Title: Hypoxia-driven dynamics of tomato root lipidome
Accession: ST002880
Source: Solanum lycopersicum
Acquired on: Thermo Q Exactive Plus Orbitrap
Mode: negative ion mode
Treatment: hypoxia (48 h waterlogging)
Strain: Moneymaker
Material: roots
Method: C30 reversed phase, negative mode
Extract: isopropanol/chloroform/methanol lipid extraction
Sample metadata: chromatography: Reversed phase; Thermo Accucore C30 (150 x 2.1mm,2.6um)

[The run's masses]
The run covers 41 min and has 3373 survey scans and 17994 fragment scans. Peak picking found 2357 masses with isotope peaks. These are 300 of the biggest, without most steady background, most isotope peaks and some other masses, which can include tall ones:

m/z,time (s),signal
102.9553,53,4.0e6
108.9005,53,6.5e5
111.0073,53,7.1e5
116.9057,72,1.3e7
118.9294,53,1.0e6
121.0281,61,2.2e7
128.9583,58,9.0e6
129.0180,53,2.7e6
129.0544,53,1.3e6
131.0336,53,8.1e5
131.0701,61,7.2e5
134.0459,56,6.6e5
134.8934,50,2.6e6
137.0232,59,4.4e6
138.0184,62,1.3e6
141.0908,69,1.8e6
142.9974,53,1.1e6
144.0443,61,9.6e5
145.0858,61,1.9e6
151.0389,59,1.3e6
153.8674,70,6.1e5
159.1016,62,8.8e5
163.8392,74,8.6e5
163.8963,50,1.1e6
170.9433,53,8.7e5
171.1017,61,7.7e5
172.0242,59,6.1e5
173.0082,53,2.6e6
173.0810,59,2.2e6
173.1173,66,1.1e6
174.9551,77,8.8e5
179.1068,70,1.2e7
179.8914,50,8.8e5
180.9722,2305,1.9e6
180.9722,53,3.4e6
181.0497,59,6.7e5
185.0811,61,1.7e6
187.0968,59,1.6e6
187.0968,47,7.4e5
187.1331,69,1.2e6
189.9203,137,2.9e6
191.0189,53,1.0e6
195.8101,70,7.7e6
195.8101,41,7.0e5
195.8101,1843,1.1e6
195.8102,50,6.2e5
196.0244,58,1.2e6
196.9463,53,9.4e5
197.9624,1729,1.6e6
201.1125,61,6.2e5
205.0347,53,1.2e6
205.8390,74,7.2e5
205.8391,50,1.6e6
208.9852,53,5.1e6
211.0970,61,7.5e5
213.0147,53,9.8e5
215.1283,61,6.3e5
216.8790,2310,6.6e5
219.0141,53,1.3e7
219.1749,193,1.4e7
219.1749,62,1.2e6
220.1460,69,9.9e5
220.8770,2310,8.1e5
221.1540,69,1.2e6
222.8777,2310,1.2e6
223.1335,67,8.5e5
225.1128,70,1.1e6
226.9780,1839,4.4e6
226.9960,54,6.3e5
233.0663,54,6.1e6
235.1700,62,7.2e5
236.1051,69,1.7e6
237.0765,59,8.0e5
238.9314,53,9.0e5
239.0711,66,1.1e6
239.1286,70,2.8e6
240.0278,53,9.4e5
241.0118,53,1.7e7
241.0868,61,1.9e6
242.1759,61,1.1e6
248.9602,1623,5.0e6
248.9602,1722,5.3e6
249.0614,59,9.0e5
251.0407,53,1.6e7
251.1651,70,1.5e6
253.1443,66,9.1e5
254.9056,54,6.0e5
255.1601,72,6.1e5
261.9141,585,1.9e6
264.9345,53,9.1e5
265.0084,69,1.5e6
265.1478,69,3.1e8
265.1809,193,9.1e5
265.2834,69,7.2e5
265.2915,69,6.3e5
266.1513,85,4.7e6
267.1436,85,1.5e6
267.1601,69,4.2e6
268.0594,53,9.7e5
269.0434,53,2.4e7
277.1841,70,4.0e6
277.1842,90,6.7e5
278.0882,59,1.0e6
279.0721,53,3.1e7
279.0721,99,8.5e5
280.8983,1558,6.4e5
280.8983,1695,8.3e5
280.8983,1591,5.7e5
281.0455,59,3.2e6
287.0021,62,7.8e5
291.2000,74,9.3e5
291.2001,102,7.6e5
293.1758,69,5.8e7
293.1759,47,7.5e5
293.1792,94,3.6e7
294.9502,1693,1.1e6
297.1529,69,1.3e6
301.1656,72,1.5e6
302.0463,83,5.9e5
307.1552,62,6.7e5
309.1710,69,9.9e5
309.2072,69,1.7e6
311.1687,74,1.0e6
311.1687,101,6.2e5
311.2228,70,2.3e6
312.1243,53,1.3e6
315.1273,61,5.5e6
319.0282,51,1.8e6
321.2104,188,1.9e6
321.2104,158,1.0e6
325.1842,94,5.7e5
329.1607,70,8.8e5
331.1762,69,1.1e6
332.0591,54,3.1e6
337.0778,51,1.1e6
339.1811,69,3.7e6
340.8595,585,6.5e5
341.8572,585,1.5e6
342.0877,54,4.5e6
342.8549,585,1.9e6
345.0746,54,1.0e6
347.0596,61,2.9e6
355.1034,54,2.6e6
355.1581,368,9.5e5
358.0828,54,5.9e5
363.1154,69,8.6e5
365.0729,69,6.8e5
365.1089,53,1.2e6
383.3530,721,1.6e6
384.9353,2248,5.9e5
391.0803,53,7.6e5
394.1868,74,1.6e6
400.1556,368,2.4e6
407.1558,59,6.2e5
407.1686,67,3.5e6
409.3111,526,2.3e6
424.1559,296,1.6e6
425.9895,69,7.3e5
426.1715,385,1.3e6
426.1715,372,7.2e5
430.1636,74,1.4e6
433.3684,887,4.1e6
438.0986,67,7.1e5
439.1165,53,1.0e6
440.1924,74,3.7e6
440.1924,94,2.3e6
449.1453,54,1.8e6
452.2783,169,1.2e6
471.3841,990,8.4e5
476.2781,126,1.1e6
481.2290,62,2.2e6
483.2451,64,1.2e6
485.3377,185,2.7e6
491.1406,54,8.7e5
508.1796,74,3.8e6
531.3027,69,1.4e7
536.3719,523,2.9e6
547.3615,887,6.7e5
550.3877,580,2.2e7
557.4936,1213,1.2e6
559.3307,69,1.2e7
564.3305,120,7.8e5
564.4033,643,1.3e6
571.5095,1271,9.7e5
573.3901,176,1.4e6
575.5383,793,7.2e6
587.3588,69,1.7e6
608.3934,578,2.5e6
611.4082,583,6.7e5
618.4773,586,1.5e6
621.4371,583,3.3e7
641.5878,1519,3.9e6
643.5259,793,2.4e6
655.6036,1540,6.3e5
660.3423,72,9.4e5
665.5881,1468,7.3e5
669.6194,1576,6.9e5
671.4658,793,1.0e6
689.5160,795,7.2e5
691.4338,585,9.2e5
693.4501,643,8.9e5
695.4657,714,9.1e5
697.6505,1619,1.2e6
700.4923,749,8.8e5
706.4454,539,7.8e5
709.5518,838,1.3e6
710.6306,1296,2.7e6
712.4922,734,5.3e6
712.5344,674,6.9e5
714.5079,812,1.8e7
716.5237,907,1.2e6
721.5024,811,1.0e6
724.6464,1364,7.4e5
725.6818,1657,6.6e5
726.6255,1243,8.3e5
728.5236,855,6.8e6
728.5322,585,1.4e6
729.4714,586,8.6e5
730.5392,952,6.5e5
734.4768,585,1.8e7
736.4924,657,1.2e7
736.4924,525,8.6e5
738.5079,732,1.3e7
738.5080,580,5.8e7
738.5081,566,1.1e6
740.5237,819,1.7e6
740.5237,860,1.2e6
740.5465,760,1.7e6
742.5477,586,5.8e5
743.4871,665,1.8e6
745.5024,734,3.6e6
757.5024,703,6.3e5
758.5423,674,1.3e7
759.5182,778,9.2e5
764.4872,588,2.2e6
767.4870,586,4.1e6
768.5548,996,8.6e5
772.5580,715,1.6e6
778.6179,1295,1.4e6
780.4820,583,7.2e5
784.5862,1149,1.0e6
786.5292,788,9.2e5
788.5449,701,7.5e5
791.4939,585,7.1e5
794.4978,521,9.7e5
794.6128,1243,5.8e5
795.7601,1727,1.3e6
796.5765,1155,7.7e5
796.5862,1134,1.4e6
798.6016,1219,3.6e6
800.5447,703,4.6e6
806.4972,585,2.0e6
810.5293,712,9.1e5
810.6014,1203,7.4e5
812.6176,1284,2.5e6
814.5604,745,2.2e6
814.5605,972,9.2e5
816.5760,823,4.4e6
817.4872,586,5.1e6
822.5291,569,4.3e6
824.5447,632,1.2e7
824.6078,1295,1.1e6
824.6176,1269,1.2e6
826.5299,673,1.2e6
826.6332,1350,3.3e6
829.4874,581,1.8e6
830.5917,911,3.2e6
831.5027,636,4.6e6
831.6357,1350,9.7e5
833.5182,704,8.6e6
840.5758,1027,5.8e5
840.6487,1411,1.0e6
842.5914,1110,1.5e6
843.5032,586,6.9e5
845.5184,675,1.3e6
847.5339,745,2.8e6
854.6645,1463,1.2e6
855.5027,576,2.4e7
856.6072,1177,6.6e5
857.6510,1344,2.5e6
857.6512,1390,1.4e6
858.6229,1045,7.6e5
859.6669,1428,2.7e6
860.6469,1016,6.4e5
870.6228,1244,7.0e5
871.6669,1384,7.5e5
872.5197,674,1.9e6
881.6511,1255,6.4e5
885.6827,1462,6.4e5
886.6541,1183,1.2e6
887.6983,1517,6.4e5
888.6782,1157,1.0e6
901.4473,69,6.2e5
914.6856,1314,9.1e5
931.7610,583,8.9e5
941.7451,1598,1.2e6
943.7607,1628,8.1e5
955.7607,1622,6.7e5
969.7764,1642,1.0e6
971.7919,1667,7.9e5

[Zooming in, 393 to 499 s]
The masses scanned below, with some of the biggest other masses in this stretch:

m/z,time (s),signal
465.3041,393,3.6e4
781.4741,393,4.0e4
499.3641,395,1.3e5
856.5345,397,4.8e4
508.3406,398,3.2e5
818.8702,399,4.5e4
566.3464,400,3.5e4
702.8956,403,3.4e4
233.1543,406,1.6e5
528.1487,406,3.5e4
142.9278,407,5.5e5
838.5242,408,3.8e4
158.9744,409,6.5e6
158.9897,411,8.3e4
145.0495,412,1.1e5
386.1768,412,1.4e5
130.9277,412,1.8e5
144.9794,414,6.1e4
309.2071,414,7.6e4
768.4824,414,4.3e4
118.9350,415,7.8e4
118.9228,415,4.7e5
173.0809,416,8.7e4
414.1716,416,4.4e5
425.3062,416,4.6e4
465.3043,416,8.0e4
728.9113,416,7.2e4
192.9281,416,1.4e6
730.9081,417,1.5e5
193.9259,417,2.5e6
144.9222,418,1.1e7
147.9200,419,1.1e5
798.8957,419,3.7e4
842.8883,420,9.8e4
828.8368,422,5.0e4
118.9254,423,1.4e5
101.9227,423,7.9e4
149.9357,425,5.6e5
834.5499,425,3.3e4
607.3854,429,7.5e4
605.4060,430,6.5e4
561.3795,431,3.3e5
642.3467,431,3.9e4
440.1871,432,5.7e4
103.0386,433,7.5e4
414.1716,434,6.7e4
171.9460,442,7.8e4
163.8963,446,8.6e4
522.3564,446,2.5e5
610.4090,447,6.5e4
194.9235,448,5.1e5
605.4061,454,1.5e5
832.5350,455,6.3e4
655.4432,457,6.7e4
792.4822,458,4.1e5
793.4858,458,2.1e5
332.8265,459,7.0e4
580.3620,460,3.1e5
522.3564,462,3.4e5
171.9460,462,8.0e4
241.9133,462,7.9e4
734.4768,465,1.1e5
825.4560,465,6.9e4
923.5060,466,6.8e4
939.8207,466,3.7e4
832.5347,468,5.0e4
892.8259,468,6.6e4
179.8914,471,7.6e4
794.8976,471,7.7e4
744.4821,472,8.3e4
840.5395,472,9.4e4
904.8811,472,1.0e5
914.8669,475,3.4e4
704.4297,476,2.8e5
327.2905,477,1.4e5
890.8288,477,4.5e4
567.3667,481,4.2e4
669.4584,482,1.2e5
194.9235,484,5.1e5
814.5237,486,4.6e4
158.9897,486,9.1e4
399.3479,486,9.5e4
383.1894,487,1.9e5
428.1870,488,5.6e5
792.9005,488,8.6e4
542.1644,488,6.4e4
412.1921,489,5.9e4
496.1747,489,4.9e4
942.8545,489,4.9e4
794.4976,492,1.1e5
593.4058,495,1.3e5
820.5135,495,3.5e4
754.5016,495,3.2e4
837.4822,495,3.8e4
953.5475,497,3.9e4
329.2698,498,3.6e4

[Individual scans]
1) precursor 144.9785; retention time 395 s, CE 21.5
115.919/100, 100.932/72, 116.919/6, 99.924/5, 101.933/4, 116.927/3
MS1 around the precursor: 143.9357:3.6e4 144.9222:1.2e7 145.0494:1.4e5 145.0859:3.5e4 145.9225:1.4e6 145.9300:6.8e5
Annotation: Reads as inorganic or metal-containing ion. (p = 0.80) The spectrum may be mixed.

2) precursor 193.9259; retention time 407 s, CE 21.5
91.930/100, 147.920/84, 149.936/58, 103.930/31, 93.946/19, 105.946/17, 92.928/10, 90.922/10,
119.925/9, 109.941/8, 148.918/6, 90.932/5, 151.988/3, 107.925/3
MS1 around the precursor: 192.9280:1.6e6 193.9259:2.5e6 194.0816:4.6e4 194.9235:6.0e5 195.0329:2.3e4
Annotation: Reads as inorganic or metal-containing ion. (p = 0.80)

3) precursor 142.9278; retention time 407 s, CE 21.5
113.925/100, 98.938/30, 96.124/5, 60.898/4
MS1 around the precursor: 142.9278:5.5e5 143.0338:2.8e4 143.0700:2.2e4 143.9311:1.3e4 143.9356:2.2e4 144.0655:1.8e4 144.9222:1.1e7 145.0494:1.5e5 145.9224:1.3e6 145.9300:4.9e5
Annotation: Reads as inorganic or metal-containing ion. (p = 0.65)

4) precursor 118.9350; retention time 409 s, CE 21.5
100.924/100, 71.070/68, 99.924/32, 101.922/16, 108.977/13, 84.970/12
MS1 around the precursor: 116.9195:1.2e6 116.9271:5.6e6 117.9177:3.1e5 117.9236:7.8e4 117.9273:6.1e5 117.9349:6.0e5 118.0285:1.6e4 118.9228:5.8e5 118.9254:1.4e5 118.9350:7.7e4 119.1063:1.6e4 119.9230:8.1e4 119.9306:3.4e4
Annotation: Reads as inorganic or metal-containing ion. This scan alone may not settle the call. (p = 0.78) The spectrum may be mixed.

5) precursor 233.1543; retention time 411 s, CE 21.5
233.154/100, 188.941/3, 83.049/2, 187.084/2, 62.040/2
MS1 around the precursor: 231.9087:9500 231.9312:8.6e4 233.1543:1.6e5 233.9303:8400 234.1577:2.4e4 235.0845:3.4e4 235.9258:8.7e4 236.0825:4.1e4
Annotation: Best ion formula, uncertain: C15H21O2-. This scan alone may not settle the call.

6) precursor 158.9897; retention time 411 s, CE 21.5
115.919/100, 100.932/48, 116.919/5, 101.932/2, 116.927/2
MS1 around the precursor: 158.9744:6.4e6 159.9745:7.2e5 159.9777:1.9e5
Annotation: Reads as inorganic or metal-containing ion. (p = 0.80) The spectrum may be mixed.

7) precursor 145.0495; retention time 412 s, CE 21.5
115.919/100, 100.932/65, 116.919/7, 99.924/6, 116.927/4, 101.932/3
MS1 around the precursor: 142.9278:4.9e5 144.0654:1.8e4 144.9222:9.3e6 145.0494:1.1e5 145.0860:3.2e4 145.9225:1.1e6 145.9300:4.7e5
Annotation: Reads as inorganic or metal-containing ion. (p = 0.80) The spectrum may be mixed.

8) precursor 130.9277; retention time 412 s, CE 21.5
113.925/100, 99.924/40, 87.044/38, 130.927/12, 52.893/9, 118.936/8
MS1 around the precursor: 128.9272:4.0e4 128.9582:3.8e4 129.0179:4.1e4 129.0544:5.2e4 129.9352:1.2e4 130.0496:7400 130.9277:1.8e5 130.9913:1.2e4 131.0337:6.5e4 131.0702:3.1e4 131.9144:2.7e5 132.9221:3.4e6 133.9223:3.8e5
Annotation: Reads as inorganic or metal-containing ion. (p = 0.80)

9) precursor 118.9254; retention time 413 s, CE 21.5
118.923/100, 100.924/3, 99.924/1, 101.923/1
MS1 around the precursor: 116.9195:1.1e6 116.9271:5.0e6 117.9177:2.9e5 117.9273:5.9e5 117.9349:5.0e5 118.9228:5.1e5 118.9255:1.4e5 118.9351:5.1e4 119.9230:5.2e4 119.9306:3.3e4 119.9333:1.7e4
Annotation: Reads as inorganic or metal-containing ion. (p = 0.80)

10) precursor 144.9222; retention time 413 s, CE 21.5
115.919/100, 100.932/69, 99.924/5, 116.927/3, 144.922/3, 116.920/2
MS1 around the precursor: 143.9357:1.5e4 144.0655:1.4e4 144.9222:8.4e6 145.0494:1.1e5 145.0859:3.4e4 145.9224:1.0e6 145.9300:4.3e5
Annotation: Reads as inorganic or metal-containing ion. (p = 0.80)

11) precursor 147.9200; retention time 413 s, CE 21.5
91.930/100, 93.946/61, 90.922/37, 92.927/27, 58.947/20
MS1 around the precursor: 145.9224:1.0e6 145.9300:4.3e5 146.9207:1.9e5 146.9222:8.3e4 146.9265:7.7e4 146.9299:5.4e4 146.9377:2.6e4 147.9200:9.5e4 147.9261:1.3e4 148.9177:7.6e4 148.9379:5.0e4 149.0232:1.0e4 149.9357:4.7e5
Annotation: Reads as inorganic or metal-containing ion. (p = 0.80)

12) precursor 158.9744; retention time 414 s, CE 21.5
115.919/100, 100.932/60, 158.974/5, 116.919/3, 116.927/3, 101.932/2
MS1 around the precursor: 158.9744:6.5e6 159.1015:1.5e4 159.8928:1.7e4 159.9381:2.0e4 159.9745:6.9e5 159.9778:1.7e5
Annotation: Reads as inorganic or metal-containing ion. (p = 0.80)

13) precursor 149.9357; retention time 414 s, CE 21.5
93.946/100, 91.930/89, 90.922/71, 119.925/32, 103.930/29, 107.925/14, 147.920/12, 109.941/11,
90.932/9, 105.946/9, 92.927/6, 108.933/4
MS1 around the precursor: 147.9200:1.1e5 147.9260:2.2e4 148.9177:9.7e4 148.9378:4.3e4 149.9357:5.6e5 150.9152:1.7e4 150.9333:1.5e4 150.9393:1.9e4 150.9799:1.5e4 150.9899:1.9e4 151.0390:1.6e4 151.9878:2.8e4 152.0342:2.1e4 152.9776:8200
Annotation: Reads as inorganic or metal-containing ion. (p = 0.80)

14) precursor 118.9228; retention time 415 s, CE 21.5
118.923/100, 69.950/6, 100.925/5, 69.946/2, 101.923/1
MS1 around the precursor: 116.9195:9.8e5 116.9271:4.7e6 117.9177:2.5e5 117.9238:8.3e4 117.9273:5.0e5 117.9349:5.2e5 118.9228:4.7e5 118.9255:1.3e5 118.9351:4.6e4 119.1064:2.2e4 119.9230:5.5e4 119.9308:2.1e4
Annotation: Reads as inorganic or metal-containing ion. (p = 0.80)

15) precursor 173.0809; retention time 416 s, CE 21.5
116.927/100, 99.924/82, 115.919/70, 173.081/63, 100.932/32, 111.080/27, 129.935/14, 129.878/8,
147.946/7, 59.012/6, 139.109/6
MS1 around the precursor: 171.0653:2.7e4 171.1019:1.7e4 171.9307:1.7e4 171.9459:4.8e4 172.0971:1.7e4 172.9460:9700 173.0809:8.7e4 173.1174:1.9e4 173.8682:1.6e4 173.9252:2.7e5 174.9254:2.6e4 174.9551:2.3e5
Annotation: Reads as inorganic or metal-containing ion. (p = 0.80)

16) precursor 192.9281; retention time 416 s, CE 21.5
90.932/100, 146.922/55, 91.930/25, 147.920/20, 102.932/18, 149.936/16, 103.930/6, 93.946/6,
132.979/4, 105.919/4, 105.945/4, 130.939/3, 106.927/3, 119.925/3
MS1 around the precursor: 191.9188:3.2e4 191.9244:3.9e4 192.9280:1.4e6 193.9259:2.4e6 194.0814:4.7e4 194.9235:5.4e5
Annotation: Reads as inorganic or metal-containing ion. (p = 0.80)

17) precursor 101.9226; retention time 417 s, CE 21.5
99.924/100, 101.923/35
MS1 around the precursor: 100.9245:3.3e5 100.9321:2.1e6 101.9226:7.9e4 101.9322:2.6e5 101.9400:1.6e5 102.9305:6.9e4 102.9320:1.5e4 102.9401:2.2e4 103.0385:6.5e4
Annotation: Reads as inorganic or metal-containing ion. This scan alone may not settle the call. (p = 0.78) The spectrum may be mixed.

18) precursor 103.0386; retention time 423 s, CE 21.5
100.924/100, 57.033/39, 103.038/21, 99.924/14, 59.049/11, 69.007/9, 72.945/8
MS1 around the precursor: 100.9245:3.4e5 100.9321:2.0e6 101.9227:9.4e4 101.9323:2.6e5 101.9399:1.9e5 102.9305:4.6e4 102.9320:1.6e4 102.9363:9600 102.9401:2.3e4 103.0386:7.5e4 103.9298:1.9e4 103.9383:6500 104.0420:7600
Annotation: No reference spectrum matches. Formula: undetermined. Precursor loses CH2O2 to 57.033. The spectrum may be mixed.

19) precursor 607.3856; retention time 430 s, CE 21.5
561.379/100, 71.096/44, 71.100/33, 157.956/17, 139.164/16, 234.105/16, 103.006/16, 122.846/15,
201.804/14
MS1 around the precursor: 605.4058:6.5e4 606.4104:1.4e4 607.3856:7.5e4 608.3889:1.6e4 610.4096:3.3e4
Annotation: Best ion formula, uncertain: C34H55O9-. This ion alone may not settle the call.

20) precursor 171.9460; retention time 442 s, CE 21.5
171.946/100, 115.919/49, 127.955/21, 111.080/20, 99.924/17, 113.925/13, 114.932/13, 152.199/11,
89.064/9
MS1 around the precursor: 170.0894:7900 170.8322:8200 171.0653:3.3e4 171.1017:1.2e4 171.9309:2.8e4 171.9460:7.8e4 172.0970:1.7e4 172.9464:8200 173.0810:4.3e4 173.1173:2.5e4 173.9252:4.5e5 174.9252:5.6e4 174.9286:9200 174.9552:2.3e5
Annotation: Reads as inorganic or metal-containing ion. (p = 0.80)

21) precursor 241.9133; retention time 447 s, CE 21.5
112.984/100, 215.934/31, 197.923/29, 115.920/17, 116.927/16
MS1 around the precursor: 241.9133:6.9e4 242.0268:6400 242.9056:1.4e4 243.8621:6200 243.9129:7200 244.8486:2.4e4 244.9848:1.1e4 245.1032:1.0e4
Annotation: Reads as inorganic or metal-containing ion. (p = 0.80)

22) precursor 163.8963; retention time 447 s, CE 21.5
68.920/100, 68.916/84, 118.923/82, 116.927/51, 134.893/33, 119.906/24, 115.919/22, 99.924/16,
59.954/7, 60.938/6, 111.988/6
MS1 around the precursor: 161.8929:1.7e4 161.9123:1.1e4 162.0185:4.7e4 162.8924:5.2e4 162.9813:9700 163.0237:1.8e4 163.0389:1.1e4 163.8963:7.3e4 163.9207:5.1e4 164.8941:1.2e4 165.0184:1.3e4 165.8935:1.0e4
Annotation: Reads as inorganic or metal-containing ion. (p = 0.65)

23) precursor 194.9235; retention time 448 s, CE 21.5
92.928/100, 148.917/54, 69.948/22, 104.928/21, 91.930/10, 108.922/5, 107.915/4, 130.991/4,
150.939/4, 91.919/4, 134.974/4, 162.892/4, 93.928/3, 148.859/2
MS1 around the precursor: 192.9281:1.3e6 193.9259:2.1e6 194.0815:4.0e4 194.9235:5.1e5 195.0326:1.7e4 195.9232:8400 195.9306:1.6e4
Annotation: Reads as inorganic or metal-containing ion. (p = 0.80)

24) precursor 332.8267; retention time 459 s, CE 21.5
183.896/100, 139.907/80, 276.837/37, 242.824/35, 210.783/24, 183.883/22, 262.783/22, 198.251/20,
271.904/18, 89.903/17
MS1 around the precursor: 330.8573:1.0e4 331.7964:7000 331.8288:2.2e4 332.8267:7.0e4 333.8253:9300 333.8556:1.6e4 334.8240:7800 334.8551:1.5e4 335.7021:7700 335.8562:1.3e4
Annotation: Reads as inorganic or metal-containing ion. (p = 0.80)

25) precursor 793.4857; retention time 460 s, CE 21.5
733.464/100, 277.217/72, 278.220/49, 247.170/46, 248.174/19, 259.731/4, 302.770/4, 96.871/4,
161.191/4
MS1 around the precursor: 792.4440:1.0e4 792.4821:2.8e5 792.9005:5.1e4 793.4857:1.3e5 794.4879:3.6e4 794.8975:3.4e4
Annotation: Composition C43H71NO10P-; not identified further. The selected precursor is its M+1 isotope peak.

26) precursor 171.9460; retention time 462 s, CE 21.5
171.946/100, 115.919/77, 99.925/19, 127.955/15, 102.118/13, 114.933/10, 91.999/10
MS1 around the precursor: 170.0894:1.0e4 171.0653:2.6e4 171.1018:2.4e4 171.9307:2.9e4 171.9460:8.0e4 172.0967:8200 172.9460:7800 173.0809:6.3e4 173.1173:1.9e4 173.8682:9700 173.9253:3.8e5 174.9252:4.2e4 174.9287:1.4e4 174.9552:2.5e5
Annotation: Reads as inorganic or metal-containing ion. (p = 0.80)

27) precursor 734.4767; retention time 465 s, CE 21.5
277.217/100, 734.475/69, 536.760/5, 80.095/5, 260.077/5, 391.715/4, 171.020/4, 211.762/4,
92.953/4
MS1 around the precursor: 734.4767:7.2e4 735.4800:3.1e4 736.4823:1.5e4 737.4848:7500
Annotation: Probably PE 36:6, C41H70NO8P, as [M-H]-. (p = 0.80).
Peaks:
277.217 = C18H29O2-
734.475 = C41H69NO8P- (precursor)

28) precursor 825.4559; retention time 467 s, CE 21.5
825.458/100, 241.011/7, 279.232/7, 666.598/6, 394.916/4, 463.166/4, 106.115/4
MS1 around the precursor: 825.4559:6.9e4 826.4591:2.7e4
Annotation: Probably PI 34:6, C43H71O13P, as [M-H]-.

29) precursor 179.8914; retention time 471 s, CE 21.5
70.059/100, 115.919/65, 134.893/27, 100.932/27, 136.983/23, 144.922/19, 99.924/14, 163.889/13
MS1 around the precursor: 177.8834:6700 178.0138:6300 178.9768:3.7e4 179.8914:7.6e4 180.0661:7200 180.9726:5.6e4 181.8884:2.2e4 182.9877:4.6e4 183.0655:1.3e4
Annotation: Reads as inorganic or metal-containing ion. (p = 0.80)

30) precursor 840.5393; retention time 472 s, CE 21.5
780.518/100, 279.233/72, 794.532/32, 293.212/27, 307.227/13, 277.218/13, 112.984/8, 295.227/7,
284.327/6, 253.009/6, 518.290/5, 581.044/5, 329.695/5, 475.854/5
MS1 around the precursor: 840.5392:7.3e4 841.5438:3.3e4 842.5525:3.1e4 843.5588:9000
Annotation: Composition C45H79NO11P-; not identified further. (p = 0.99). Class: Glycerophospholipids.
Peaks:
277.218 = C18H29O2-
279.233 = C18H31O2-
293.212 = C18H29O3-
295.227 = C18H31O3-
307.227 = C19H31O3-
518.290 = C25H45NO8P-
780.518 = C43H75NO9P- loss of C2H4O2
794.532 = C44H77NO9P- loss of CH2O2

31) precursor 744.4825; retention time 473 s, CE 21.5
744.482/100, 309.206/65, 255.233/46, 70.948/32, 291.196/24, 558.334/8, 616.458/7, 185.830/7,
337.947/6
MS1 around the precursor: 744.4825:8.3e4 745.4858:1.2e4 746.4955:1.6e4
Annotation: Ion C39H71NO10P-, likely [M-H]- of C39H72NO10P; structure open. (p = 0.93). Class: Glycerophospholipids.
Peaks:
255.233 = C16H31O2-
291.196 = C18H27O3-
309.206 = C18H29O4-
616.458 = C37H62NO6-
744.482 = C39H71NO10P- (precursor)

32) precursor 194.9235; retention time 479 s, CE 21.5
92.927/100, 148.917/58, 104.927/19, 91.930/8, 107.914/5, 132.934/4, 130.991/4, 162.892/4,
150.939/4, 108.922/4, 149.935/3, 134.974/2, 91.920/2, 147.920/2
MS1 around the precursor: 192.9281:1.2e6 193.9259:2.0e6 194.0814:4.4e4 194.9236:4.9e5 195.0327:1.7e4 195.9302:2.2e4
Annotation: Reads as inorganic or metal-containing ion. (p = 0.80)

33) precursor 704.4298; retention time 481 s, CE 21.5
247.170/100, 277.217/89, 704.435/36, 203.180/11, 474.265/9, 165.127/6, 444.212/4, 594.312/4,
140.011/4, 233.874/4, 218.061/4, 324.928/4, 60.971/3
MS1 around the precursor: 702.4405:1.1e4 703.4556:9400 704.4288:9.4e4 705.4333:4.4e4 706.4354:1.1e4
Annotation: [M-H]- of PE 16:4_18:3, C39H64NO8P (rule-based lipid annotation).
Peaks:
140.011 = C2H7NO4P-
203.180 = C15H23-
247.170 = C16H23O2-
277.217 = C18H29O2-
704.435 = C39H63NO8P- (precursor)

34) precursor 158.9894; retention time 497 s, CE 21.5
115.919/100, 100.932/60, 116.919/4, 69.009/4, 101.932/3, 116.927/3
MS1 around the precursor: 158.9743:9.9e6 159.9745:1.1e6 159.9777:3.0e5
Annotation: Reads as inorganic or metal-containing ion. (p = 0.80) The spectrum may be mixed.

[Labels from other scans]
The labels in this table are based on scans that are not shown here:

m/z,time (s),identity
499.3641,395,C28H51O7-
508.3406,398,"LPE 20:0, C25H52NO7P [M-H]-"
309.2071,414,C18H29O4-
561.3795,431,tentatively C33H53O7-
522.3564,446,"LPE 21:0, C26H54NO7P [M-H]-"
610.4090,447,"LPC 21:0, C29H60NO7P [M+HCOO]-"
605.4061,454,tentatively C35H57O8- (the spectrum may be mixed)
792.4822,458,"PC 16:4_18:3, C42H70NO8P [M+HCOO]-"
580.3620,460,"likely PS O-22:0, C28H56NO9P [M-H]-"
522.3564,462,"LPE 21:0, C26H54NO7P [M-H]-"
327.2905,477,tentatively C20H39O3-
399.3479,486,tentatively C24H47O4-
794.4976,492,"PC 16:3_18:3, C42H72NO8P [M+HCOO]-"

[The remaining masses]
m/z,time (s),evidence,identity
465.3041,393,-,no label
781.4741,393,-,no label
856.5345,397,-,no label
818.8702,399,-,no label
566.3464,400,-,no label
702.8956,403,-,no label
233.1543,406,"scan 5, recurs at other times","tentatively C15H21O2- (perhaps background, or a peak's tail)"
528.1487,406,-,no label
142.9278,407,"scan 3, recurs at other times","probably an inorganic or metal-containing ion (perhaps background, or a peak's tail)"
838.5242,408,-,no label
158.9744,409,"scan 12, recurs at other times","probably an inorganic or metal-containing ion (perhaps background, or a peak's tail)"
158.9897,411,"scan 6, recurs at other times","probably an inorganic or metal-containing ion (perhaps background, or a peak's tail)"
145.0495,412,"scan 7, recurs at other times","probably an inorganic or metal-containing ion (perhaps background, or a peak's tail)"
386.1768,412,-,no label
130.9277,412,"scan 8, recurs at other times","probably an inorganic or metal-containing ion (perhaps background, or a peak's tail)"
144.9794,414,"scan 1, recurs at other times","probably an inorganic or metal-containing ion (perhaps background, or a peak's tail)"
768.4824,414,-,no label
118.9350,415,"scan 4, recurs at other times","probably an inorganic or metal-containing ion (perhaps background, or a peak's tail)"
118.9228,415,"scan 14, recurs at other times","probably an inorganic or metal-containing ion (perhaps background, or a peak's tail)"
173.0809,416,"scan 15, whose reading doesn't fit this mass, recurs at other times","no label (perhaps background, or a peak's tail)"
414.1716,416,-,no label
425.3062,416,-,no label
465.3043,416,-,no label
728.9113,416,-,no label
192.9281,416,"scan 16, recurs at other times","probably an inorganic or metal-containing ion (perhaps background, or a peak's tail)"
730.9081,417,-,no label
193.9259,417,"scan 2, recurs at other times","probably an inorganic or metal-containing ion (perhaps background, or a peak's tail)"
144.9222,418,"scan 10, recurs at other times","probably an inorganic or metal-containing ion (perhaps background, or a peak's tail)"
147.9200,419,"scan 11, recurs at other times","probably an inorganic or metal-containing ion (perhaps background, or a peak's tail)"
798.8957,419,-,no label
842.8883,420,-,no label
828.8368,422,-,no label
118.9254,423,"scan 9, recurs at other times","probably an inorganic or metal-containing ion (perhaps background, or a peak's tail)"
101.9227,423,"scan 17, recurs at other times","probably an inorganic or metal-containing ion (perhaps background, or a peak's tail)"
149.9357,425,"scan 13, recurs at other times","probably an inorganic or metal-containing ion (perhaps background, or a peak's tail)"
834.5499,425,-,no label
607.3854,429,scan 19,tentatively C34H55O9-
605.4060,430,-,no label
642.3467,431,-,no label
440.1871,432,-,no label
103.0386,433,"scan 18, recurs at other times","no label (perhaps background, or a peak's tail)"
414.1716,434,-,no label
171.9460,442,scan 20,probably an inorganic or metal-containing ion
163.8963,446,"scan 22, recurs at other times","probably an inorganic or metal-containing ion (perhaps background, or a peak's tail)"
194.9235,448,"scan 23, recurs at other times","probably an inorganic or metal-containing ion (perhaps background, or a peak's tail)"
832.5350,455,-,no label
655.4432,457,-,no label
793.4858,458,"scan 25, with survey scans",probably an isotope peak of 792.4822
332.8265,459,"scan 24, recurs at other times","probably an inorganic or metal-containing ion (perhaps background, or a peak's tail)"
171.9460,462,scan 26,probably an inorganic or metal-containing ion
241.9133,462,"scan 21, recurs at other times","probably an inorganic or metal-containing ion (perhaps background, or a peak's tail)"
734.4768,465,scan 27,"likely PE 36:6, C41H70NO8P [M-H]-"
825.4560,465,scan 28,"likely PI 34:6, C43H71O13P [M-H]-"
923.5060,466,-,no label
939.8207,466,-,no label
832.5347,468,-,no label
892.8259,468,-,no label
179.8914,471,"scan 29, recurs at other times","probably an inorganic or metal-containing ion (perhaps background, or a peak's tail)"
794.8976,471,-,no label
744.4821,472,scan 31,probably C39H72NO10P [M-H]-
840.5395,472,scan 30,C45H79NO11P-
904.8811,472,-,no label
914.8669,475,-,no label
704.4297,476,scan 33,"PE 16:4_18:3, C39H64NO8P [M-H]-"
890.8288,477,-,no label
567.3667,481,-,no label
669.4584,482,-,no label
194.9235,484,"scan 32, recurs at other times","probably an inorganic or metal-containing ion (perhaps background, or a peak's tail)"
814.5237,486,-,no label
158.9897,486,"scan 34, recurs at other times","probably an inorganic or metal-containing ion (perhaps background, or a peak's tail)"
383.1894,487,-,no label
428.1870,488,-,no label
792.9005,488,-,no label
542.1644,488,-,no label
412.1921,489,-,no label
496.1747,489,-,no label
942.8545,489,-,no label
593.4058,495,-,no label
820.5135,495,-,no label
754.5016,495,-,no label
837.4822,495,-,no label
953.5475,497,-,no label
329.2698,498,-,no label